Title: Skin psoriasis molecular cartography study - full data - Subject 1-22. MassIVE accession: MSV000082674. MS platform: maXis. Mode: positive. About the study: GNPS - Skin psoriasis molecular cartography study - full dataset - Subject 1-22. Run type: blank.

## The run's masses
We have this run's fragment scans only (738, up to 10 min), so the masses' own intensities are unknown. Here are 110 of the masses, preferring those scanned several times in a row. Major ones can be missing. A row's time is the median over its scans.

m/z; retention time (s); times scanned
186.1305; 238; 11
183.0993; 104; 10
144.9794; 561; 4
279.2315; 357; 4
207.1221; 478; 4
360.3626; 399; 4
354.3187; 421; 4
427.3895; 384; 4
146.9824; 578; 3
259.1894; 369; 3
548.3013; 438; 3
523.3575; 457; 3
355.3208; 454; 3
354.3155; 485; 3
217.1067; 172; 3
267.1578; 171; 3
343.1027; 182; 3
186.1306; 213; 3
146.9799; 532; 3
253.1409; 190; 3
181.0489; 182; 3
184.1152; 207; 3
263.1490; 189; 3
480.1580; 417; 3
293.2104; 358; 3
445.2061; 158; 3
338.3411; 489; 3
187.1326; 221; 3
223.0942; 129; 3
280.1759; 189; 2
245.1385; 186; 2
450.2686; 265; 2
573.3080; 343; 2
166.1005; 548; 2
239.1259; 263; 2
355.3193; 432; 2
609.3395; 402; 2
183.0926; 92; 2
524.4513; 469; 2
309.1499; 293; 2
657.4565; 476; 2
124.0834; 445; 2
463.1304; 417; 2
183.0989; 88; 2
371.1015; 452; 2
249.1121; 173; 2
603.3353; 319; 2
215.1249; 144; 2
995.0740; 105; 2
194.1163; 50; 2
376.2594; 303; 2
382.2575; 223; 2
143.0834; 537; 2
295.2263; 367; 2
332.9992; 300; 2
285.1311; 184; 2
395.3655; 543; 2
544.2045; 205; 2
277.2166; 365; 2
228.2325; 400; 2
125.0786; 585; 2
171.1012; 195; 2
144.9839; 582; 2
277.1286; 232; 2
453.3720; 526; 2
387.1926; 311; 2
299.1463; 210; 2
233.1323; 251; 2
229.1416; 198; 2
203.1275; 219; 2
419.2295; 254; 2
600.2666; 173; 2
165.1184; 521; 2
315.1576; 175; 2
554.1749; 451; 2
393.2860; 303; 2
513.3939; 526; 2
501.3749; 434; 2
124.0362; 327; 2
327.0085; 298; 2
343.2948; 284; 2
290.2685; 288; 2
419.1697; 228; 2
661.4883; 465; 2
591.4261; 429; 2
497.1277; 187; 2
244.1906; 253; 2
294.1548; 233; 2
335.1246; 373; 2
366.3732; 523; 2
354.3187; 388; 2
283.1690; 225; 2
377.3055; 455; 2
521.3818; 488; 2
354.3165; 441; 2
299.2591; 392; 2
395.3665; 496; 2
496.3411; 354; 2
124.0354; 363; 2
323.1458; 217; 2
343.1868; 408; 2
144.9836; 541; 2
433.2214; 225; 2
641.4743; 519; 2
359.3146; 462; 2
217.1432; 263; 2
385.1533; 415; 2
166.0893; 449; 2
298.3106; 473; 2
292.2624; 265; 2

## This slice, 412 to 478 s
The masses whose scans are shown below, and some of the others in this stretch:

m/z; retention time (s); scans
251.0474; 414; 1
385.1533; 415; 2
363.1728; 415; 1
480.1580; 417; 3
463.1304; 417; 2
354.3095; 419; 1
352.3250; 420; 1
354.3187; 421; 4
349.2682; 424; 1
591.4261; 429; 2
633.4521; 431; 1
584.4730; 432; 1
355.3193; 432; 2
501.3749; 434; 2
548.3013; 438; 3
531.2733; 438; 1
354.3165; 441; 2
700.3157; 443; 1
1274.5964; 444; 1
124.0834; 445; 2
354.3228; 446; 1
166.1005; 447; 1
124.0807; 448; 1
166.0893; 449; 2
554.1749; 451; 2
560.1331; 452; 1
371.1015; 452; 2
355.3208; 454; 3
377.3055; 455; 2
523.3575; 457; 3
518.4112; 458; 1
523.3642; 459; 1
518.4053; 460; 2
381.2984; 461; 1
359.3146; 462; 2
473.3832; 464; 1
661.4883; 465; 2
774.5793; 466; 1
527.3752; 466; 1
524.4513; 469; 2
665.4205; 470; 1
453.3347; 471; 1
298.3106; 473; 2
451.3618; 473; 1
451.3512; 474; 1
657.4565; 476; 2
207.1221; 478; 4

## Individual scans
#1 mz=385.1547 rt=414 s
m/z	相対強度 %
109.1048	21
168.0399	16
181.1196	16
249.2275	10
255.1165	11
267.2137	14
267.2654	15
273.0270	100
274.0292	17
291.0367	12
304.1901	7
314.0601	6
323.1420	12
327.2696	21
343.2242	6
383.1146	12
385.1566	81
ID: Tentatively 2-Ethylhexyl diphenyl phosphate, CCCCC(CC)COP(=O)(Oc1ccccc1)Oc1ccccc1 or a related isomer (C20H27O4P, [M+Na]+).

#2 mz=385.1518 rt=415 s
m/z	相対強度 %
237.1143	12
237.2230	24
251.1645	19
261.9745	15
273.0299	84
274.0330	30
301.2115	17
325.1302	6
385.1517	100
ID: [M+Na]+ of C20H27O4P; best candidate, uncertain: 2-Ethylhexyl diphenyl phosphate, CCCCC(CC)COP(=O)(Oc1ccccc1)Oc1ccccc1.

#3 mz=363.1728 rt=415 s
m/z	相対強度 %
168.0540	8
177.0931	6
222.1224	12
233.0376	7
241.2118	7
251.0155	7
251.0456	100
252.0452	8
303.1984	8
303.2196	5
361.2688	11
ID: Appears at about the same time as scan 1, and together they fit one molecule, C20H27O4P, as [M+Na]+ there and [M+H]+ here. Likely 2-Ethylhexyl diphenyl phosphate, CCCCC(CC)COP(=O)(Oc1ccccc1)Oc1ccccc1 or a close isomer (C20H27O4P, [M+H]+). This scan alone may not settle the call. (p = 0.77).
Peaks:
- m/z 251.0456 C12H12O4P+
- m/z 233.0376 C12H10O3P+
Chance of each structure for C20H27O4P [M+H]+:
- 2-Ethylhexyl diphenyl phosphate, CCCCC(CC)COP(=O)(Oc1ccccc1)Oc1ccccc1: 24%
- something else: 76%

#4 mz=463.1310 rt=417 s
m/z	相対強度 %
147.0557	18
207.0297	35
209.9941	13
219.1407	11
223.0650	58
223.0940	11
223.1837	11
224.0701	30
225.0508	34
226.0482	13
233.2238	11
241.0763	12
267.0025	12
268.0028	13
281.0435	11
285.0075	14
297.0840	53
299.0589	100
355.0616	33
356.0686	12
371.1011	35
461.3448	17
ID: Likely siloxane background ion. (p = 0.81)

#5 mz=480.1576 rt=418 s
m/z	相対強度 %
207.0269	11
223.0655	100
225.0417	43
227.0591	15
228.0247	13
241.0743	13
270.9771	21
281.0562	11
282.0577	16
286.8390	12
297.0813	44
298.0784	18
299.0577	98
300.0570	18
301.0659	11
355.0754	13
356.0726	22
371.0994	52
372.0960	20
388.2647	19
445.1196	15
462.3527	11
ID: Likely siloxane background ion. (p = 0.65)

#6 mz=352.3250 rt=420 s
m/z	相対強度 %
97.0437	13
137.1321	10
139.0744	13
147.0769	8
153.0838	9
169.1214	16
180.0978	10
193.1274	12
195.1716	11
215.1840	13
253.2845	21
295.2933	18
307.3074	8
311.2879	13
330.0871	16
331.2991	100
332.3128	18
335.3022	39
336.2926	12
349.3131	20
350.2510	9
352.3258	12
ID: Small ions: 137.1321 C10H17+.

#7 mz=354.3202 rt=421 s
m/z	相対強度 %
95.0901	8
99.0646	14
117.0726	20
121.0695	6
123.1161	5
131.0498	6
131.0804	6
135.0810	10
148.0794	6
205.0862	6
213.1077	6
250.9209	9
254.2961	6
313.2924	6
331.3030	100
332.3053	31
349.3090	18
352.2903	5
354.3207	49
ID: Small ions: 135.0810 C9H11O+, 131.0804 C5H11N2O2+.

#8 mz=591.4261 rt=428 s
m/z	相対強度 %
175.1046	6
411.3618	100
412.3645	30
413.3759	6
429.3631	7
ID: Likely formula C35H58O7 ([M+H]+, ion C35H59O7+). This scan alone may not settle the call. (p = 0.75).
Peaks:
- m/z 413.3759 C29H49O+
- m/z 411.3618 C29H47O+
Chance of each structure for C35H58O7 [M+H]+:
- CCC(CCC(C)C1CCC2C3C(=O)C=C4CC(OC5OC(CO)C(O)C(O)C5O)CCC4(C)C3CCC12C)C(C)C: 33%
- something else: 67%

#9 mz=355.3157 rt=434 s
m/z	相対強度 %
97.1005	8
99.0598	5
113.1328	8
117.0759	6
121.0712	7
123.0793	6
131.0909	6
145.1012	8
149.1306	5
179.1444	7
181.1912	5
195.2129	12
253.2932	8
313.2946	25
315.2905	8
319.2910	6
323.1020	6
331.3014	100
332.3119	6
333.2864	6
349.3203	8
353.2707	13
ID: Small ions: 145.1012 C11H13+, 113.1328 C8H17+, 97.1005 C7H13+.

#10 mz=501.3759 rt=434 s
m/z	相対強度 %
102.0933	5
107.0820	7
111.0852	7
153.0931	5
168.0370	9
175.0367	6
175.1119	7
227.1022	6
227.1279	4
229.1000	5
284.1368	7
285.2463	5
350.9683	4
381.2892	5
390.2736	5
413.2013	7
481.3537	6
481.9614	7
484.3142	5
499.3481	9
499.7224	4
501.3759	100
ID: Ion formula probably C26H54NaO7+. This ion alone may not settle the call.

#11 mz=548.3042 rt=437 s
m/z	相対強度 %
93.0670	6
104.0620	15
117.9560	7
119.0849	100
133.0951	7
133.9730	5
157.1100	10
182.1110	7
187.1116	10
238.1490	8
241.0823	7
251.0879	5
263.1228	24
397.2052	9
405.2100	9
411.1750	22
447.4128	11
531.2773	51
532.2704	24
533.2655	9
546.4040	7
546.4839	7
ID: Formula only (level 4): ion C22H42N7O9+; adduct uncertain.
Peaks:
- m/z 532.2704 C21H38N7O9+ (loss of CH4)
- m/z 531.2773 C22H39N6O9+ (loss of NH3)
- m/z 411.1750 C19H27N2O8+
- m/z 238.1490 C7H20N5O4+
- m/z 187.1116 C13H15O+
- m/z 133.9730 C2NO6+
- m/z 119.0849 C9H11+
- m/z 104.0620 C8H8+•
- m/z 93.0670 C2H9N2O2+

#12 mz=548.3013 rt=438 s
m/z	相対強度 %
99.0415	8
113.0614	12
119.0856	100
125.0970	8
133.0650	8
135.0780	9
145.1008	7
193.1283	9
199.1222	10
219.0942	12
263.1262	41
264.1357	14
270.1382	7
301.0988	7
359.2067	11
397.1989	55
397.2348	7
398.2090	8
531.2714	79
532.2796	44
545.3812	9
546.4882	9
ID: Ion formula probably C34H38N5O2+. (p = 0.59).
Peaks:
- m/z 532.2796 C34H36N4O2+•
- m/z 531.2714 C34H35N4O2+ (loss of NH3)
- m/z 398.2090 C27H28NO2+
- m/z 397.1989 C25H25N4O+
- m/z 264.1357 C16H16N4+•
- m/z 199.1222 C13H15N2+
- m/z 145.1008 C11H13+
- m/z 133.0650 C9H9O+
- m/z 125.0970 C8H13O+
- m/z 119.0856 C9H11+

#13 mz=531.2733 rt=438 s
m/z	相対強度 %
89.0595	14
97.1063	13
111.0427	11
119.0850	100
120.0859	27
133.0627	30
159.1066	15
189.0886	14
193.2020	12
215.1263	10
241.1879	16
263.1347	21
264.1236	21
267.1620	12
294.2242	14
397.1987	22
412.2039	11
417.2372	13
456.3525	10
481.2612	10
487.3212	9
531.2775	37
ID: Small ions: 119.0850 C9H11+, 89.0595 C4H9O2+.

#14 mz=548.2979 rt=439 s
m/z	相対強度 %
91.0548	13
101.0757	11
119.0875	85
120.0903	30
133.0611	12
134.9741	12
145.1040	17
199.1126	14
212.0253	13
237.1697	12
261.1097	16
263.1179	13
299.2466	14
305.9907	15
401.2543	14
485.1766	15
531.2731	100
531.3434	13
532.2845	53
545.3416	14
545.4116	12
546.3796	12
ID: Mass differences fit NH3 to 531.2731. Small ions: 91.0548 C7H7+. Formula candidates: C25H46N3O8S+ 0.13.

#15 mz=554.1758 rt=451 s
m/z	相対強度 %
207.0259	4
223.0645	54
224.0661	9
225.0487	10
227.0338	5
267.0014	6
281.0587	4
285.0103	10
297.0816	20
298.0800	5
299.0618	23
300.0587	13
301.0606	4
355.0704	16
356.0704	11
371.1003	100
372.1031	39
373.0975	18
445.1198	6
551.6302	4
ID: Likely siloxane background ion. (p = 0.95)

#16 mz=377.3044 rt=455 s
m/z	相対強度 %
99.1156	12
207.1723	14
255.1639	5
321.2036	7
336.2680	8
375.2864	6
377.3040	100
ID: Ion formula probably C22H42NaO3+. This ion alone may not settle the call.

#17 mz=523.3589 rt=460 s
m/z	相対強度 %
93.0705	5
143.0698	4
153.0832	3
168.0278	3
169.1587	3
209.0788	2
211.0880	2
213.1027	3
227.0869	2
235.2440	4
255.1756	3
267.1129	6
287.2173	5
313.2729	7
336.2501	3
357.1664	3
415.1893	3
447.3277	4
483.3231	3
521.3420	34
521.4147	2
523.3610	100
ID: Ion formula probably C28H52NaO7+. This scan alone may not settle the call.

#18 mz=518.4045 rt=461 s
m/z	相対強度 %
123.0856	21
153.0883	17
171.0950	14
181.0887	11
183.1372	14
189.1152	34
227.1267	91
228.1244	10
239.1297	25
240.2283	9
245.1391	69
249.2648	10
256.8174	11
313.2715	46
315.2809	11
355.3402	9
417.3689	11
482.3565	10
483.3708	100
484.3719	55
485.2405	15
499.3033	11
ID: Ion formula probably C28H56NO7+. (p = 0.58).
Peaks:
- m/z 483.3708 C28H51O6+ (loss of H2O + NH3)
- m/z 313.2715 C19H37O3+
- m/z 245.1391 C12H21O5+
- m/z 228.1244 C11H18NO4+
- m/z 227.1267 C12H19O4+
- m/z 189.1152 C12H15NO+•
- m/z 183.1372 C11H19O2+
- m/z 181.0887 C13H11N+•

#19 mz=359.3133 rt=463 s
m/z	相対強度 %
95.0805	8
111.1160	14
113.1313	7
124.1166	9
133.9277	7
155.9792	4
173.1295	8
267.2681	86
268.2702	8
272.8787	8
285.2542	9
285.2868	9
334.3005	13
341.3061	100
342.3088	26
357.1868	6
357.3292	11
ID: Tentatively the lipid MG 18:0 (C21H42O4, [M+H]+). This scan alone may not settle the call. (p = 0.56).
Peaks:
- m/z 341.3061 C21H41O3+ (loss of H2O)
- m/z 267.2681 C18H35O+ (loss of C3H8O3)
- m/z 113.1313 C8H17+
- m/z 111.1160 C8H15+

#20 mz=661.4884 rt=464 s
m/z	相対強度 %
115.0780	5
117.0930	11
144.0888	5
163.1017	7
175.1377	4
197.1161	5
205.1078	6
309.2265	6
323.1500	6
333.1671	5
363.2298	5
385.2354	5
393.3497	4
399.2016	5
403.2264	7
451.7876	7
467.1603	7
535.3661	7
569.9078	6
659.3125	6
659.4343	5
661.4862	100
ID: Ion formula probably C34H70NaO10+. This ion alone may not settle the call.

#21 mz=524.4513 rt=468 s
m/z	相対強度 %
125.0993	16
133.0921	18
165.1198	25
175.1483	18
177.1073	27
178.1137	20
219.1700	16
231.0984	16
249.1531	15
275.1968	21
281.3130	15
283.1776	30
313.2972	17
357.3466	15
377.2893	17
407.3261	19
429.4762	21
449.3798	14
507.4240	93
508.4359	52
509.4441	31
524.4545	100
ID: The ion is C28H62NO7+. This scan alone may not settle the call.

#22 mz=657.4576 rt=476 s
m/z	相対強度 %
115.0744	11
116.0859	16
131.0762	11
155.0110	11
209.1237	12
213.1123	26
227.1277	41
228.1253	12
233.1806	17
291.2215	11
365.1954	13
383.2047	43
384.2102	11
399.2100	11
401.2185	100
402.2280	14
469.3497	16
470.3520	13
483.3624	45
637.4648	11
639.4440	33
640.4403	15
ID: Ion formula probably C36H65O10+.
Peaks:
- m/z 639.4440 C36H63O9+ (loss of H2O)
- m/z 469.3497 C27H49O6+
- m/z 401.2185 C20H33O8+
- m/z 383.2047 C20H31O7+
- m/z 227.1277 C12H19O4+
- m/z 213.1123 C11H17O4+
- m/z 115.0744 C6H11O2+

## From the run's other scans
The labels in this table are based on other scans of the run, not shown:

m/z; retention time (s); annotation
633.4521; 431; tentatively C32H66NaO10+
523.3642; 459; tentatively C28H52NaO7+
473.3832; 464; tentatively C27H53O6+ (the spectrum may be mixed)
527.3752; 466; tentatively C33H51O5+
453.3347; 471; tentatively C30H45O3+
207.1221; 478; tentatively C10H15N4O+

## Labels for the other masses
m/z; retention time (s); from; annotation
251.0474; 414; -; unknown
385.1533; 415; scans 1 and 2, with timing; probably [M+Na]+ of the molecule that gives 363.1728 (likely 2-Ethylhexyl diphenyl phosphate or an isomer), usually a lab contaminant
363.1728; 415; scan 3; likely 2-Ethylhexyl diphenyl phosphate or an isomer, C20H27O4P [M+H]+, usually a lab contaminant
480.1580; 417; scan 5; probably a siloxane background ion
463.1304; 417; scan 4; probably a siloxane background ion
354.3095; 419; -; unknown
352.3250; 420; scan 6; unknown
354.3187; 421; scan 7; unknown
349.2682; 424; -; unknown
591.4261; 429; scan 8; probably C35H58O7 [M+H]+
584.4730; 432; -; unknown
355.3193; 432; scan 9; unknown
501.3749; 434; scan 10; tentatively C26H54NaO7+
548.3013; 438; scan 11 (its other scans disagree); C22H42N7O9+
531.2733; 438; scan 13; unknown
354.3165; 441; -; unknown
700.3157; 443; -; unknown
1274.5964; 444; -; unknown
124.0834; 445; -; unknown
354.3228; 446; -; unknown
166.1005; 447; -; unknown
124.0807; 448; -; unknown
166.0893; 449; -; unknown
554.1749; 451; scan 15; probably a siloxane background ion
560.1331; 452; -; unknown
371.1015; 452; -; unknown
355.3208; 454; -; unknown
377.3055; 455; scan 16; tentatively C22H42NaO3+
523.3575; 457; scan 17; tentatively C28H52NaO7+
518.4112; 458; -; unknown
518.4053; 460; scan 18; tentatively C28H56NO7+
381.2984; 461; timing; probably [M+Na]+ of the molecule that gives 359.3146 (tentatively MG 18:0)
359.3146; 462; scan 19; tentatively MG 18:0, C21H42O4 [M+H]+
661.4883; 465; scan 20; tentatively C34H70NaO10+
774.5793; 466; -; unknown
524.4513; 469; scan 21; probably C28H62NO7+
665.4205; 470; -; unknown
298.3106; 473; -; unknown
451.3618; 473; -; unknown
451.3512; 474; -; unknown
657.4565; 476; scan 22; tentatively C36H65O10+

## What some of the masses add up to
- At 415 s, 2 masses probably come from one molecule, likely 2-Ethylhexyl diphenyl phosphate or an isomer (C20H27O4P), usually a lab contaminant: 363.1728 [M+H]+ and 385.1533 [M+Na]+.
- At 462 s, 2 masses probably come from one molecule, tentatively MG 18:0 (C21H42O4): 359.3146 [M+H]+ and 381.2984 [M+Na]+.